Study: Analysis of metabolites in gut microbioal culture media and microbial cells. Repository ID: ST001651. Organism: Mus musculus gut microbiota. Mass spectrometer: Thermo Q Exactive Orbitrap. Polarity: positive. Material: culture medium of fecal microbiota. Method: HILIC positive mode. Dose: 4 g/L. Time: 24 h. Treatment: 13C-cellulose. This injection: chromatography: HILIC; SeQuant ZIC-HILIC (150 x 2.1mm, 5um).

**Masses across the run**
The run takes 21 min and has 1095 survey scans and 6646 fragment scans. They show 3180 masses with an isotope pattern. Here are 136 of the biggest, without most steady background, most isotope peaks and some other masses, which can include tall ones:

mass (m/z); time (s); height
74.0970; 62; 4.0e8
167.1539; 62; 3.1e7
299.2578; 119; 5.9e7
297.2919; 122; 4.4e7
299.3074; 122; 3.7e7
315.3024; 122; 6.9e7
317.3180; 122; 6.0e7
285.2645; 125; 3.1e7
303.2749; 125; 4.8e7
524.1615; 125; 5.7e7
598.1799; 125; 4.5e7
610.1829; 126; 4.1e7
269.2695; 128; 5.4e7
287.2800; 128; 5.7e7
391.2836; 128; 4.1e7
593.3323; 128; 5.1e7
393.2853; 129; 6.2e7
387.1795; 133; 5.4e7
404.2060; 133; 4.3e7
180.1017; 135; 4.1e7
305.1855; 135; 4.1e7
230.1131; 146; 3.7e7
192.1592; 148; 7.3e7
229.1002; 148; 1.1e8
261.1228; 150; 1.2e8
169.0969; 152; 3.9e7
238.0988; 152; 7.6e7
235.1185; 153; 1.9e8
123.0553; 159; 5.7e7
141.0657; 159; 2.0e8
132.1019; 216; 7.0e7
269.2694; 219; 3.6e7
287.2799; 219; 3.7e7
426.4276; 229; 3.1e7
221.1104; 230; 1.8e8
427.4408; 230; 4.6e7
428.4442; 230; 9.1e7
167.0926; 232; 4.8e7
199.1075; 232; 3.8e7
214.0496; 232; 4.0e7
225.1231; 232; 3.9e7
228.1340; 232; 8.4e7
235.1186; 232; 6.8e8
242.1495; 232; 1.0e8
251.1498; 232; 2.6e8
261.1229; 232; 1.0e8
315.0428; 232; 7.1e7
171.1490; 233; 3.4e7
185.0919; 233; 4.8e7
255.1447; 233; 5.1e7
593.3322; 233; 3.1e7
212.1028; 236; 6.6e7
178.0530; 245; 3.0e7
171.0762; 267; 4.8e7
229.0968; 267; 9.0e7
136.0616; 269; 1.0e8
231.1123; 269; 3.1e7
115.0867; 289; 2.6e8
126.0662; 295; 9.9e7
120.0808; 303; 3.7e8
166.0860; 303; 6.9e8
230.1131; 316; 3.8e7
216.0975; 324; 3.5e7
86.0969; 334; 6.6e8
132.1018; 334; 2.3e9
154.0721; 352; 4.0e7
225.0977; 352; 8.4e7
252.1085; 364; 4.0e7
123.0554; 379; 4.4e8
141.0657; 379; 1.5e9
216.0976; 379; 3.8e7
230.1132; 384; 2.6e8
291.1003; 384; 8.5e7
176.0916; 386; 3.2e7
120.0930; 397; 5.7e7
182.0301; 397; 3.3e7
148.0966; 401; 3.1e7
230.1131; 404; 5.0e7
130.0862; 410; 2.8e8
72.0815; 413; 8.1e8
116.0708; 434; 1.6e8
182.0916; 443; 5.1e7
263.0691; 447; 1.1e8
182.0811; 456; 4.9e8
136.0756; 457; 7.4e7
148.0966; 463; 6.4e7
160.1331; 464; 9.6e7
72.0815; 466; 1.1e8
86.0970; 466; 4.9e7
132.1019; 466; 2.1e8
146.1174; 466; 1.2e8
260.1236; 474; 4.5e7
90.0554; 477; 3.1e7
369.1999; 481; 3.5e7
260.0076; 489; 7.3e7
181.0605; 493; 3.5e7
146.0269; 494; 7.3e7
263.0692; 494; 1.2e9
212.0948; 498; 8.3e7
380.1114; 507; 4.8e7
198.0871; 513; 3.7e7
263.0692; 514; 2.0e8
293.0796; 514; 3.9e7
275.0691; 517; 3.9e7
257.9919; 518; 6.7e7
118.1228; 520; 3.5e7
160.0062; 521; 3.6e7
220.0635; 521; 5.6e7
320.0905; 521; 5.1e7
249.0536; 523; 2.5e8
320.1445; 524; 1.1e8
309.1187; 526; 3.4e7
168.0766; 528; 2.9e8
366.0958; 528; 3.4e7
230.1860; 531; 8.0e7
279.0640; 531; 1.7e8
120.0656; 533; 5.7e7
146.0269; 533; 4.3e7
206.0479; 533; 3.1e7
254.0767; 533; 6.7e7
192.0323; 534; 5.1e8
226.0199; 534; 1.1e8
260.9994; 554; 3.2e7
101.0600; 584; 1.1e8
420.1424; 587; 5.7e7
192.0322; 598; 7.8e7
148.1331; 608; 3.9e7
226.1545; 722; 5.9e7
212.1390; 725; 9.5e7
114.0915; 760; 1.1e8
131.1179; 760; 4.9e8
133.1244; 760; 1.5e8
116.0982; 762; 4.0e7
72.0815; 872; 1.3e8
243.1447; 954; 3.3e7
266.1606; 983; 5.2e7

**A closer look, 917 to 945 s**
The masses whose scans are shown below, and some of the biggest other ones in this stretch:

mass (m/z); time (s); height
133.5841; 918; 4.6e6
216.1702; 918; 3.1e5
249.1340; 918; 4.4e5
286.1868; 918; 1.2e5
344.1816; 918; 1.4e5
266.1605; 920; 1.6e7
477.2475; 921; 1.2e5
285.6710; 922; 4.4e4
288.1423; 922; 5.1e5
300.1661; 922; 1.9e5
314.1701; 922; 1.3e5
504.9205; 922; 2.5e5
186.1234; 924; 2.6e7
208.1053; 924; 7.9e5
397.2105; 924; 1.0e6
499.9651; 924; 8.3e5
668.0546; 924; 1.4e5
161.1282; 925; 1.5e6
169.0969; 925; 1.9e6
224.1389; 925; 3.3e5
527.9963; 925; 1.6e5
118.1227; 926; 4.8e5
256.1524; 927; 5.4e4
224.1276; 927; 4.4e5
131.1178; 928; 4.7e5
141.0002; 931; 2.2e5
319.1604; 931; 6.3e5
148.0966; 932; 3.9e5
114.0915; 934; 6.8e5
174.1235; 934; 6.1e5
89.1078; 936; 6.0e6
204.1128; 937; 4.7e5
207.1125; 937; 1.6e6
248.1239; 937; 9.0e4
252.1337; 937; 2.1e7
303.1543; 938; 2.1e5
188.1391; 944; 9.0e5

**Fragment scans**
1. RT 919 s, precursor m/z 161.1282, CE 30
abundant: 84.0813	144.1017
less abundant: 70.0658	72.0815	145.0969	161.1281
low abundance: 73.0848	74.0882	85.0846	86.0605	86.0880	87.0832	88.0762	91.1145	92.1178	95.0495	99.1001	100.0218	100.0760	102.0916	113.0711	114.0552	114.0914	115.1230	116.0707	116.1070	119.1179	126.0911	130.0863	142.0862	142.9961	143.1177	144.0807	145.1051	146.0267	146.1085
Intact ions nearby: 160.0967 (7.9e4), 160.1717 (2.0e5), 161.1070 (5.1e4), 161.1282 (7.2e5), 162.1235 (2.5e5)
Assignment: Ion formula C7H17N2O2+; adduct and structure open. (p = 1.00). Class: Carboxylic acids and derivatives.
Peaks: 70.0658 = C4H8N+ (C3H9NO2 lost); 72.0815 = C4H10N+ (C3H7NO2 lost); 84.0813 = C5H10N+ (C2H7NO2 lost); 100.0760 = C5H10NO+ (C2H7NO lost); 102.0916 = C5H12NO+ (C2H5NO lost); 113.0711 = C5H9N2O+; 119.1179 = C5H15N2O+ (C2H2O lost); 126.0911 = C7H12NO+ (H2O + NH3 lost); 130.0863 = C6H12NO2+ (CH5N lost); 144.1017 = C7H14NO2+ (NH3 lost); 145.0969 = C6H13N2O2+ (CH4 lost); 161.1281 = precursor

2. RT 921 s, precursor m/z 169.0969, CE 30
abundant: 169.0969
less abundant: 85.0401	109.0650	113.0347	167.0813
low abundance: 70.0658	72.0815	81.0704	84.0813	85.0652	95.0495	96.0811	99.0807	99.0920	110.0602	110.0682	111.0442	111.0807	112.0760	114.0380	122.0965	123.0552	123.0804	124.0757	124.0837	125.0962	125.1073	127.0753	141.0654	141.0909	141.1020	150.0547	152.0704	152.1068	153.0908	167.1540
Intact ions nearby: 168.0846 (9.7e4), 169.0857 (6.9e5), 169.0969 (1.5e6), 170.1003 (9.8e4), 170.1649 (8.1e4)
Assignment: Ion formula C8H13N2O2+; adduct and structure open. May be an in-source fragment. (p = 0.99).
Peaks: 70.0658 = C4H8N+ (C4H5NO2 lost); 72.0815 = C4H10N+ (C4H3NO2 lost); 81.0704 = C6H9+ (C2H4N2O2 lost); 84.0813 = C5H10N+ (C3H3NO2 lost); 85.0401 = C3H5N2O+ (C5H8O lost); 96.0811 = C6H10N+ (C2H3NO2 lost); 99.0920 = C5H11N2+ (C3H2O2 lost); 109.0650 = C7H9O+ (CH4N2O lost); 111.0442 = C6H7O2+ (C2H6N2 lost); 111.0807 = C7H11O+ (CH2N2O lost); 112.0760 = C6H10NO+ (C2H3NO lost); 113.0347 = C4H5N2O2+ (C4H8 lost); 123.0552 = C6H7N2O+ (C2H6O lost); 124.0757 = C7H10NO+ (CH3NO lost); 125.1073 = C7H13N2+ (CO2 lost); 141.1020 = C7H13N2O+ (CO lost); 152.0704 = C8H10NO2+ (NH3 lost); 169.0969 = precursor

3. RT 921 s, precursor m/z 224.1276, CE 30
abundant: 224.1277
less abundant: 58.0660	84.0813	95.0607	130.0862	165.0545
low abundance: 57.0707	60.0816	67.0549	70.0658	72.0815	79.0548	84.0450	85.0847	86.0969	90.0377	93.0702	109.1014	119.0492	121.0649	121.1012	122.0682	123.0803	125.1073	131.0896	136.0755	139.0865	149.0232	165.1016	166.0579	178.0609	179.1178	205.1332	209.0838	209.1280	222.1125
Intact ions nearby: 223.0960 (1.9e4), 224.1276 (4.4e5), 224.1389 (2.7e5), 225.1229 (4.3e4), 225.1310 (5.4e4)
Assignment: Ion formula C12H18NO3+; adduct and structure open. (p = 0.99).
Peaks: 58.0660 = C3H8N+ (C9H10O3 lost); 60.0816 = C3H10N+ (C9H8O3 lost); 70.0658 = C4H8N+ (C8H10O3 lost); 72.0815 = C4H10N+ (C8H8O3 lost); 79.0548 = C6H7+ (C6H11NO3 lost); 84.0450 = C4H6NO+ (C8H12O2 lost); 84.0813 = C5H10N+ (C7H8O3 lost); 86.0969 = C5H12N+ (C7H6O3 lost); 93.0702 = C7H9+ (C5H9NO3 lost); 121.0649 = C8H9O+ (C4H9NO2 lost); 130.0862 = C6H12NO2+ (C6H6O lost); 165.0545 = C9H9O3+ (C3H9N lost); 224.1277 = precursor

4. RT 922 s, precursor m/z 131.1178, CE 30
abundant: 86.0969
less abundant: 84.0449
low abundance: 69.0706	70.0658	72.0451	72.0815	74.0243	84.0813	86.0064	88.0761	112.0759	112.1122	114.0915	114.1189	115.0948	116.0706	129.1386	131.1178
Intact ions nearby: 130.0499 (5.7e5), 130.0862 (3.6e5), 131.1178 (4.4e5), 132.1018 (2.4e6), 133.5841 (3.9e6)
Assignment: Ion formula C6H15N2O+; adduct and structure open. (p = 1.00). Class: Carboxylic acids and derivatives.
Peaks: 72.0815 = C4H10N+ (C2H5NO lost); 84.0813 = C5H10N+ (CH5NO lost); 86.0969 = C5H12N+ (CH3NO lost); 114.0915 = C6H12NO+ (NH3 lost); 131.1178 = precursor

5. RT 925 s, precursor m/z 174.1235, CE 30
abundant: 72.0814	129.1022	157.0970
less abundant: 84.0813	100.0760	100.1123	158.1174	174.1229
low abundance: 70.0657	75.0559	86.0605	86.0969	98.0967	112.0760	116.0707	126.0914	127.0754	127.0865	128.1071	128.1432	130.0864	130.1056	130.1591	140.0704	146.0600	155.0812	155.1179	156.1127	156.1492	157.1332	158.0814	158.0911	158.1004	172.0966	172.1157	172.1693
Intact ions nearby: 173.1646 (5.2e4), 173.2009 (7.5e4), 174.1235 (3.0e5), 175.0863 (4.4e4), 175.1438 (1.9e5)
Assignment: Ion formula C7H16N3O2+; adduct and structure open. (p = 0.99).
Peaks: 72.0814 = C4H10N+ (C3H6N2O2 lost); 75.0559 = C2H7N2O+ (C5H9NO lost); 84.0813 = C5H10N+ (C2H6N2O2 lost); 86.0969 = C5H12N+ (C2H4N2O2 lost); 98.0967 = C6H12N+ (CH4N2O2 lost); 100.0760 = C5H10NO+ (C2H6N2O lost); 100.1123 = C6H14N+ (CH2N2O2 lost); 112.0760 = C6H10NO+ (CH6N2O lost); 116.0707 = C5H10NO2+ (C2H6N2 lost); 129.1022 = C6H13N2O+ (CH3NO lost); 157.0970 = C7H13N2O2+ (NH3 lost); 174.1229 = precursor

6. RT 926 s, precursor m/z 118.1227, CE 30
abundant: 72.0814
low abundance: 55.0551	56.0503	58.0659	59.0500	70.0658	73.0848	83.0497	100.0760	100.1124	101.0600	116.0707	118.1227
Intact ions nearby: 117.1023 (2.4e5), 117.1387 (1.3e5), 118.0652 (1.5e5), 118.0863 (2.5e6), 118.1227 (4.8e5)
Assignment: Ion C6H16NO+, likely [M+H]+ of C6H15NO; structure open. (p = 0.96). Class: Organonitrogen compounds.
Structure candidates for C6H15NO [M+H]+, most likely first: N,N-Diethylethanolamine, CCN(CC)CCO, p=0.29; something else, p=0.71
Peaks: 55.0551 = C4H7+; 72.0814 = C4H10N+ (C2H6O lost); 100.1124 = C6H14N+ (H2O lost); 118.1227 = precursor

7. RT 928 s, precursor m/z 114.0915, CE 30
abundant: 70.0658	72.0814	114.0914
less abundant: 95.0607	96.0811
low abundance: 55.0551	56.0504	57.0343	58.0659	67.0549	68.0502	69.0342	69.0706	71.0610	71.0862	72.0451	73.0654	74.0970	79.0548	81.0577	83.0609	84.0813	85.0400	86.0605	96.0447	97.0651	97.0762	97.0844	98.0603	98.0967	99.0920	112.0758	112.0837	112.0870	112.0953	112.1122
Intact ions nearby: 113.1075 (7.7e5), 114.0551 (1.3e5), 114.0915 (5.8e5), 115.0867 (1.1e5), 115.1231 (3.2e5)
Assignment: Ion formula C6H12NO+; adduct and structure open. (p = 1.00).
Peaks: 55.0551 = C4H7+ (C2H5NO lost); 58.0659 = C3H8N+ (C3H4O lost); 68.0502 = C4H6N+ (C2H6O lost); 69.0706 = C5H9+ (CH3NO lost); 70.0658 = C4H8N+ (C2H4O lost); 72.0814 = C4H10N+ (C2H2O lost); 79.0548 = C6H7+ (H2O + NH3 lost); 86.0605 = C4H8NO+ (C2H4 lost); 96.0811 = C6H10N+ (H2O lost); 97.0651 = C6H9O+ (NH3 lost); 114.0914 = precursor

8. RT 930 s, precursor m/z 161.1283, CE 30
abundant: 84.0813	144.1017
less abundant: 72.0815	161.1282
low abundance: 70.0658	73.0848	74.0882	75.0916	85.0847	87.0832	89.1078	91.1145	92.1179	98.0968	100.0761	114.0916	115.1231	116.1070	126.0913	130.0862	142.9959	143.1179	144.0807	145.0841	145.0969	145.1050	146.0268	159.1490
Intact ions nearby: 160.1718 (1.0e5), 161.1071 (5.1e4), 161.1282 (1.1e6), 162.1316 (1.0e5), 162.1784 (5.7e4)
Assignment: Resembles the [M+H]+ spectrum of a known compound (CC(NCCCN)C(=O)O, m/z 147.1128); the precursor differs by +CH2. That gives C7H16N2O2 ([M+H]+). Treat the relationship as a lead only.
Peaks: 72.0815 = C4H10N+ (C3H7NO2 lost); 84.0813 = C5H10N+ (C2H7NO2 lost); 89.1078 = C4H13N2+ (C3H4O2 lost); 98.0968 = C6H12N+ (CH5NO2 lost); 115.1231 = C6H15N2+ (CH2O2 lost); 116.1070 = C6H14NO+ (CH3NO lost); 130.0862 = C6H12NO2+ (CH5N lost); 143.1179 = C7H15N2O+ (H2O lost); 144.1017 = C7H14NO2+ (NH3 lost); 161.1282 = precursor

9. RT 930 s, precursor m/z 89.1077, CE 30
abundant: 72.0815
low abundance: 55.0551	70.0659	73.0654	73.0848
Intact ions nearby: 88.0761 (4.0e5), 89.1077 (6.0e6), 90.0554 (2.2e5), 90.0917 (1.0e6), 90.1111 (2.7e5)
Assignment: Ion formula C4H13N2+; adduct and structure open. (p = 0.91). Class: Organonitrogen compounds. May be an in-source fragment.
Peaks: 72.0815 = C4H10N+ (NH3 lost)

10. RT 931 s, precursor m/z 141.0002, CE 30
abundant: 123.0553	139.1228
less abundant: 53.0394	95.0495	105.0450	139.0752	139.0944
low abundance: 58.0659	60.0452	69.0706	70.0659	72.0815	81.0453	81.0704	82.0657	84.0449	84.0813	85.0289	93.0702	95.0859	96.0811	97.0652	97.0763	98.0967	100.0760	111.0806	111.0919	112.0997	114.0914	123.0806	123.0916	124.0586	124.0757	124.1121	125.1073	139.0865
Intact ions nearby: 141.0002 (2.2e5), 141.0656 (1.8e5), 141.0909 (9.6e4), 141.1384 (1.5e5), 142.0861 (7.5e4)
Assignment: Small ions: 53.0394 C4H5+. No formula scored well. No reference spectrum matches. The spectrum may be mixed.

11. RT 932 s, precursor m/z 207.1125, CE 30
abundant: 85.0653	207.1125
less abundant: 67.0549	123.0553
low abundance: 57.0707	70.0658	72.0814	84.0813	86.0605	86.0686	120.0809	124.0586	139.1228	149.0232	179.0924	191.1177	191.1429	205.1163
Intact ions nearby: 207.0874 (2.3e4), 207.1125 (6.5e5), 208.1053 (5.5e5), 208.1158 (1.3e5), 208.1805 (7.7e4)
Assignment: Ion formula C11H15N2O2+; adduct and structure open. (p = 0.99).
Structure candidates for C11H14N2O2 [M+H]+, most likely first: N-(oxolan-2-ylmethyl)pyridine-2-carboxamide, O=C(NCC1CCCO1)c1ccccn1, p=0.12; something else, p=0.88
Peaks: 57.0707 = C4H9+ (C7H6N2O2 lost); 67.0549 = C5H7+ (C6H8N2O2 lost); 70.0658 = C4H8N+ (C7H7NO2 lost); 72.0814 = C4H10N+ (C7H5NO2 lost); 84.0813 = C5H10N+ (C6H5NO2 lost); 85.0653 = C5H9O+ (C6H6N2O lost); 86.0605 = C4H8NO+ (C7H7NO lost); 123.0553 = C6H7N2O+ (C5H8O lost); 207.1125 = precursor

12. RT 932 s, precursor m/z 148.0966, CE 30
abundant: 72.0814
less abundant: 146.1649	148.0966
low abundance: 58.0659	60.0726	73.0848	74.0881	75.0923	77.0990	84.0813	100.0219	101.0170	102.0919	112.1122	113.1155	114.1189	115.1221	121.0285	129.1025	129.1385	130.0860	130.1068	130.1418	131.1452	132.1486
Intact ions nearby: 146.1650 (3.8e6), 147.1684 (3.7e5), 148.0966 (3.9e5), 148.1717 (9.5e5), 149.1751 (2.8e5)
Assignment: Ion formula C6H14NO3+; adduct and structure open. (p = 0.99). Class: Carboxylic acids and derivatives.
Peaks: 72.0814 = C4H10N+ (C2H4O3 lost); 84.0813 = C5H10N+ (CH2O2 + H2O lost); 148.0966 = precursor

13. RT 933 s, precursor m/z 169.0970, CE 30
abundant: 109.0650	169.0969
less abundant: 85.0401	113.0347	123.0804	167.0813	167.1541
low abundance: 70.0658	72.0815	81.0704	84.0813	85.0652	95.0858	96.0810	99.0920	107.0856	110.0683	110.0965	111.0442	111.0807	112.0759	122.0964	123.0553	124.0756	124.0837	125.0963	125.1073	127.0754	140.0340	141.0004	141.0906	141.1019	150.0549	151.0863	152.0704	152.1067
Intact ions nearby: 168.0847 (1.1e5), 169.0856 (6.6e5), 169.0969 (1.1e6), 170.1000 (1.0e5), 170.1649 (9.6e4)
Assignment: Ion formula C8H13N2O2+; adduct and structure open. May be an in-source fragment. (p = 0.99).
Peaks: 70.0658 = C4H8N+ (C4H5NO2 lost); 72.0815 = C4H10N+ (C4H3NO2 lost); 81.0704 = C6H9+ (C2H4N2O2 lost); 84.0813 = C5H10N+ (C3H3NO2 lost); 85.0401 = C3H5N2O+ (C5H8O lost); 99.0920 = C5H11N2+ (C3H2O2 lost); 109.0650 = C7H9O+ (CH4N2O lost); 111.0442 = C6H7O2+ (C2H6N2 lost); 111.0807 = C7H11O+ (CH2N2O lost); 112.0759 = C6H10NO+ (C2H3NO lost); 113.0347 = C4H5N2O2+ (C4H8 lost); 123.0553 = C6H7N2O+ (C2H6O lost); 124.0756 = C7H10NO+ (CH3NO lost); 125.1073 = C7H13N2+ (CO2 lost); 127.0754 = C7H11O2+ (CH2N2 lost); 141.1019 = C7H13N2O+ (CO lost); 152.0704 = C8H10NO2+ (NH3 lost); 169.0969 = precursor

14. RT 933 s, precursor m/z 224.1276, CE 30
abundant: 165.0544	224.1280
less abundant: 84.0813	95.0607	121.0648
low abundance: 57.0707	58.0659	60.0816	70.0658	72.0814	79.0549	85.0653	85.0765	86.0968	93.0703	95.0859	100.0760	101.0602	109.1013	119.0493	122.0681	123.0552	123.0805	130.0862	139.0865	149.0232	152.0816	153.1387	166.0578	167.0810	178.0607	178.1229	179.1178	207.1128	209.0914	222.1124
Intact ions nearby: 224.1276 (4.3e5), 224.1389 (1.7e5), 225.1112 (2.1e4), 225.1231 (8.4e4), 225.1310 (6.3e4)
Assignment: Ion formula C12H18NO3+; adduct and structure open. This scan alone may not settle the call. (p = 0.97).
Peaks: 57.0707 = C4H9+ (C8H9NO3 lost); 58.0659 = C3H8N+ (C9H10O3 lost); 60.0816 = C3H10N+ (C9H8O3 lost); 72.0814 = C4H10N+ (C8H8O3 lost); 79.0549 = C6H7+ (C6H11NO3 lost); 84.0813 = C5H10N+ (C7H8O3 lost); 85.0653 = C5H9O+ (C7H9NO2 lost); 93.0703 = C7H9+ (C5H9NO3 lost); 100.0760 = C5H10NO+ (C7H8O2 lost); 101.0602 = C5H9O2+ (C7H9NO lost); 121.0648 = C8H9O+ (C4H9NO2 lost); 130.0862 = C6H12NO2+ (C6H6O lost); 165.0544 = C9H9O3+ (C3H9N lost); 178.1229 = C11H16NO+ (CH2O2 lost); 224.1280 = precursor

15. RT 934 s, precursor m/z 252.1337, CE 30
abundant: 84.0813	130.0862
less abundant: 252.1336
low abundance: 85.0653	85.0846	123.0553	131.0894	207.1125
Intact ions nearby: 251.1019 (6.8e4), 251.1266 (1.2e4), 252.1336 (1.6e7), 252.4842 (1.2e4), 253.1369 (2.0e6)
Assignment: C12H18N3O3+ fits the precursor's mass; [M+H]+ of C12H17N3O3. Structure not assigned.
Peaks: 84.0813 = C5H10N+ (C7H8N2O3 lost); 123.0553 = C6H7N2O+ (C6H11NO2 lost); 130.0862 = C6H12NO2+ (C6H6N2O lost); 252.1336 = precursor

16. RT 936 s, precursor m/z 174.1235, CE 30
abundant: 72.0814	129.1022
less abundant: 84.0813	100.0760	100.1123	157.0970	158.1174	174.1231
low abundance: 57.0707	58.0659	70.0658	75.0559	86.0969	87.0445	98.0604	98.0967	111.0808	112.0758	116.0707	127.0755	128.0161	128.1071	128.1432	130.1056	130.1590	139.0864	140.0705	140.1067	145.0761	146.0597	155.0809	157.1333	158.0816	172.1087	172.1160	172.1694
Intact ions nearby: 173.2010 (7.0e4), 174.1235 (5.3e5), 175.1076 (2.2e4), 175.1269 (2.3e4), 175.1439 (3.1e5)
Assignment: Ion formula C7H16N3O2+; adduct and structure open. (p = 0.99).
Peaks: 72.0814 = C4H10N+ (C3H6N2O2 lost); 84.0813 = C5H10N+ (C2H6N2O2 lost); 86.0969 = C5H12N+ (C2H4N2O2 lost); 100.0760 = C5H10NO+ (C2H6N2O lost); 100.1123 = C6H14N+ (CH2N2O2 lost); 112.0758 = C6H10NO+ (CH6N2O lost); 129.1022 = C6H13N2O+ (CH3NO lost); 157.0970 = C7H13N2O2+ (NH3 lost); 174.1231 = precursor

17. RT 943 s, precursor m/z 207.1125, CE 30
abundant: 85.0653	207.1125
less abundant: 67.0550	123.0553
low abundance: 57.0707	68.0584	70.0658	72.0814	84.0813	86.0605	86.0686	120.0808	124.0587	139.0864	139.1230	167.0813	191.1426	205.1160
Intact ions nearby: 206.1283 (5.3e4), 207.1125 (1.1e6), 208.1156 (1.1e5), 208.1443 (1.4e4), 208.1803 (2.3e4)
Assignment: Ion formula C11H15N2O2+; adduct and structure open. (p = 0.99).
Peaks: 57.0707 = C4H9+ (C7H6N2O2 lost); 67.0550 = C5H7+ (C6H8N2O2 lost); 70.0658 = C4H8N+ (C7H7NO2 lost); 84.0813 = C5H10N+ (C6H5NO2 lost); 85.0653 = C5H9O+ (C6H6N2O lost); 123.0553 = C6H7N2O+ (C5H8O lost); 139.0864 = C7H11N2O+ (C4H4O lost); 167.0813 = C8H11N2O2+ (C3H4 lost); 207.1125 = precursor

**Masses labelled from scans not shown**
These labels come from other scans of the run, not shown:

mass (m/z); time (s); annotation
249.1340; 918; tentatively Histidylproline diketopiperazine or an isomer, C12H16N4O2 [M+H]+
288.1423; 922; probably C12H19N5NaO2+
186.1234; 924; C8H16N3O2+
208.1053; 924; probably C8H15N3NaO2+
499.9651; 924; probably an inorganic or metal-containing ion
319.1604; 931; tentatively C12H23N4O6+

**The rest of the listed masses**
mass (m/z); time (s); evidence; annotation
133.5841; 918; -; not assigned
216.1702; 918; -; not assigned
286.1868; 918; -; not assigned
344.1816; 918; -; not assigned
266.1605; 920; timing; probably [M+NH4]+ of the molecule that gives 249.1340 (tentatively Histidylproline diketopiperazine or an isomer)
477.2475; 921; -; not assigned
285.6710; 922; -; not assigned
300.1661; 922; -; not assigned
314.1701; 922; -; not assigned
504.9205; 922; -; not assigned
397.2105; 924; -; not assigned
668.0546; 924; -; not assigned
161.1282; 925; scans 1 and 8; probably C7H16N2O2 [M+H]+
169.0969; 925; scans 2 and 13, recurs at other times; C8H13N2O2+ (perhaps background, or a peak's tail)
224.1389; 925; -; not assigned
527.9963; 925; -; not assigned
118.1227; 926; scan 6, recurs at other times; probably C6H15NO [M+H]+ (perhaps background, or a peak's tail)
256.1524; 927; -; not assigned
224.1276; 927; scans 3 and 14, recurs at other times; C12H18NO3+ (perhaps background, or a peak's tail)
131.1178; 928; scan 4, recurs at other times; C6H15N2O+ (perhaps background, or a peak's tail)
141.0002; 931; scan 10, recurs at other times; not assigned (perhaps background, or a peak's tail)
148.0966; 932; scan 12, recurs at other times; C6H14NO3+ (perhaps background, or a peak's tail)
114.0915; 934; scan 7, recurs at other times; C6H12NO+ (perhaps background, or a peak's tail)
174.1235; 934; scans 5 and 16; C7H16N3O2+
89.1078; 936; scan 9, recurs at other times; C4H13N2+ (perhaps background, or a peak's tail)
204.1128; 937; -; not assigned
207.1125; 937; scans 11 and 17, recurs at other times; C11H15N2O2+ (perhaps background, or a peak's tail)
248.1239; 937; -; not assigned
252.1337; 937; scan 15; probably C12H17N3O3 [M+H]+
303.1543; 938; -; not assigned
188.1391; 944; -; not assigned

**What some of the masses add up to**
- At 918 s, 2 masses probably come from one molecule, tentatively Histidylproline diketopiperazine or an isomer (C12H16N4O2): 249.1340 [M+H]+ and 266.1605 [M+NH4]+.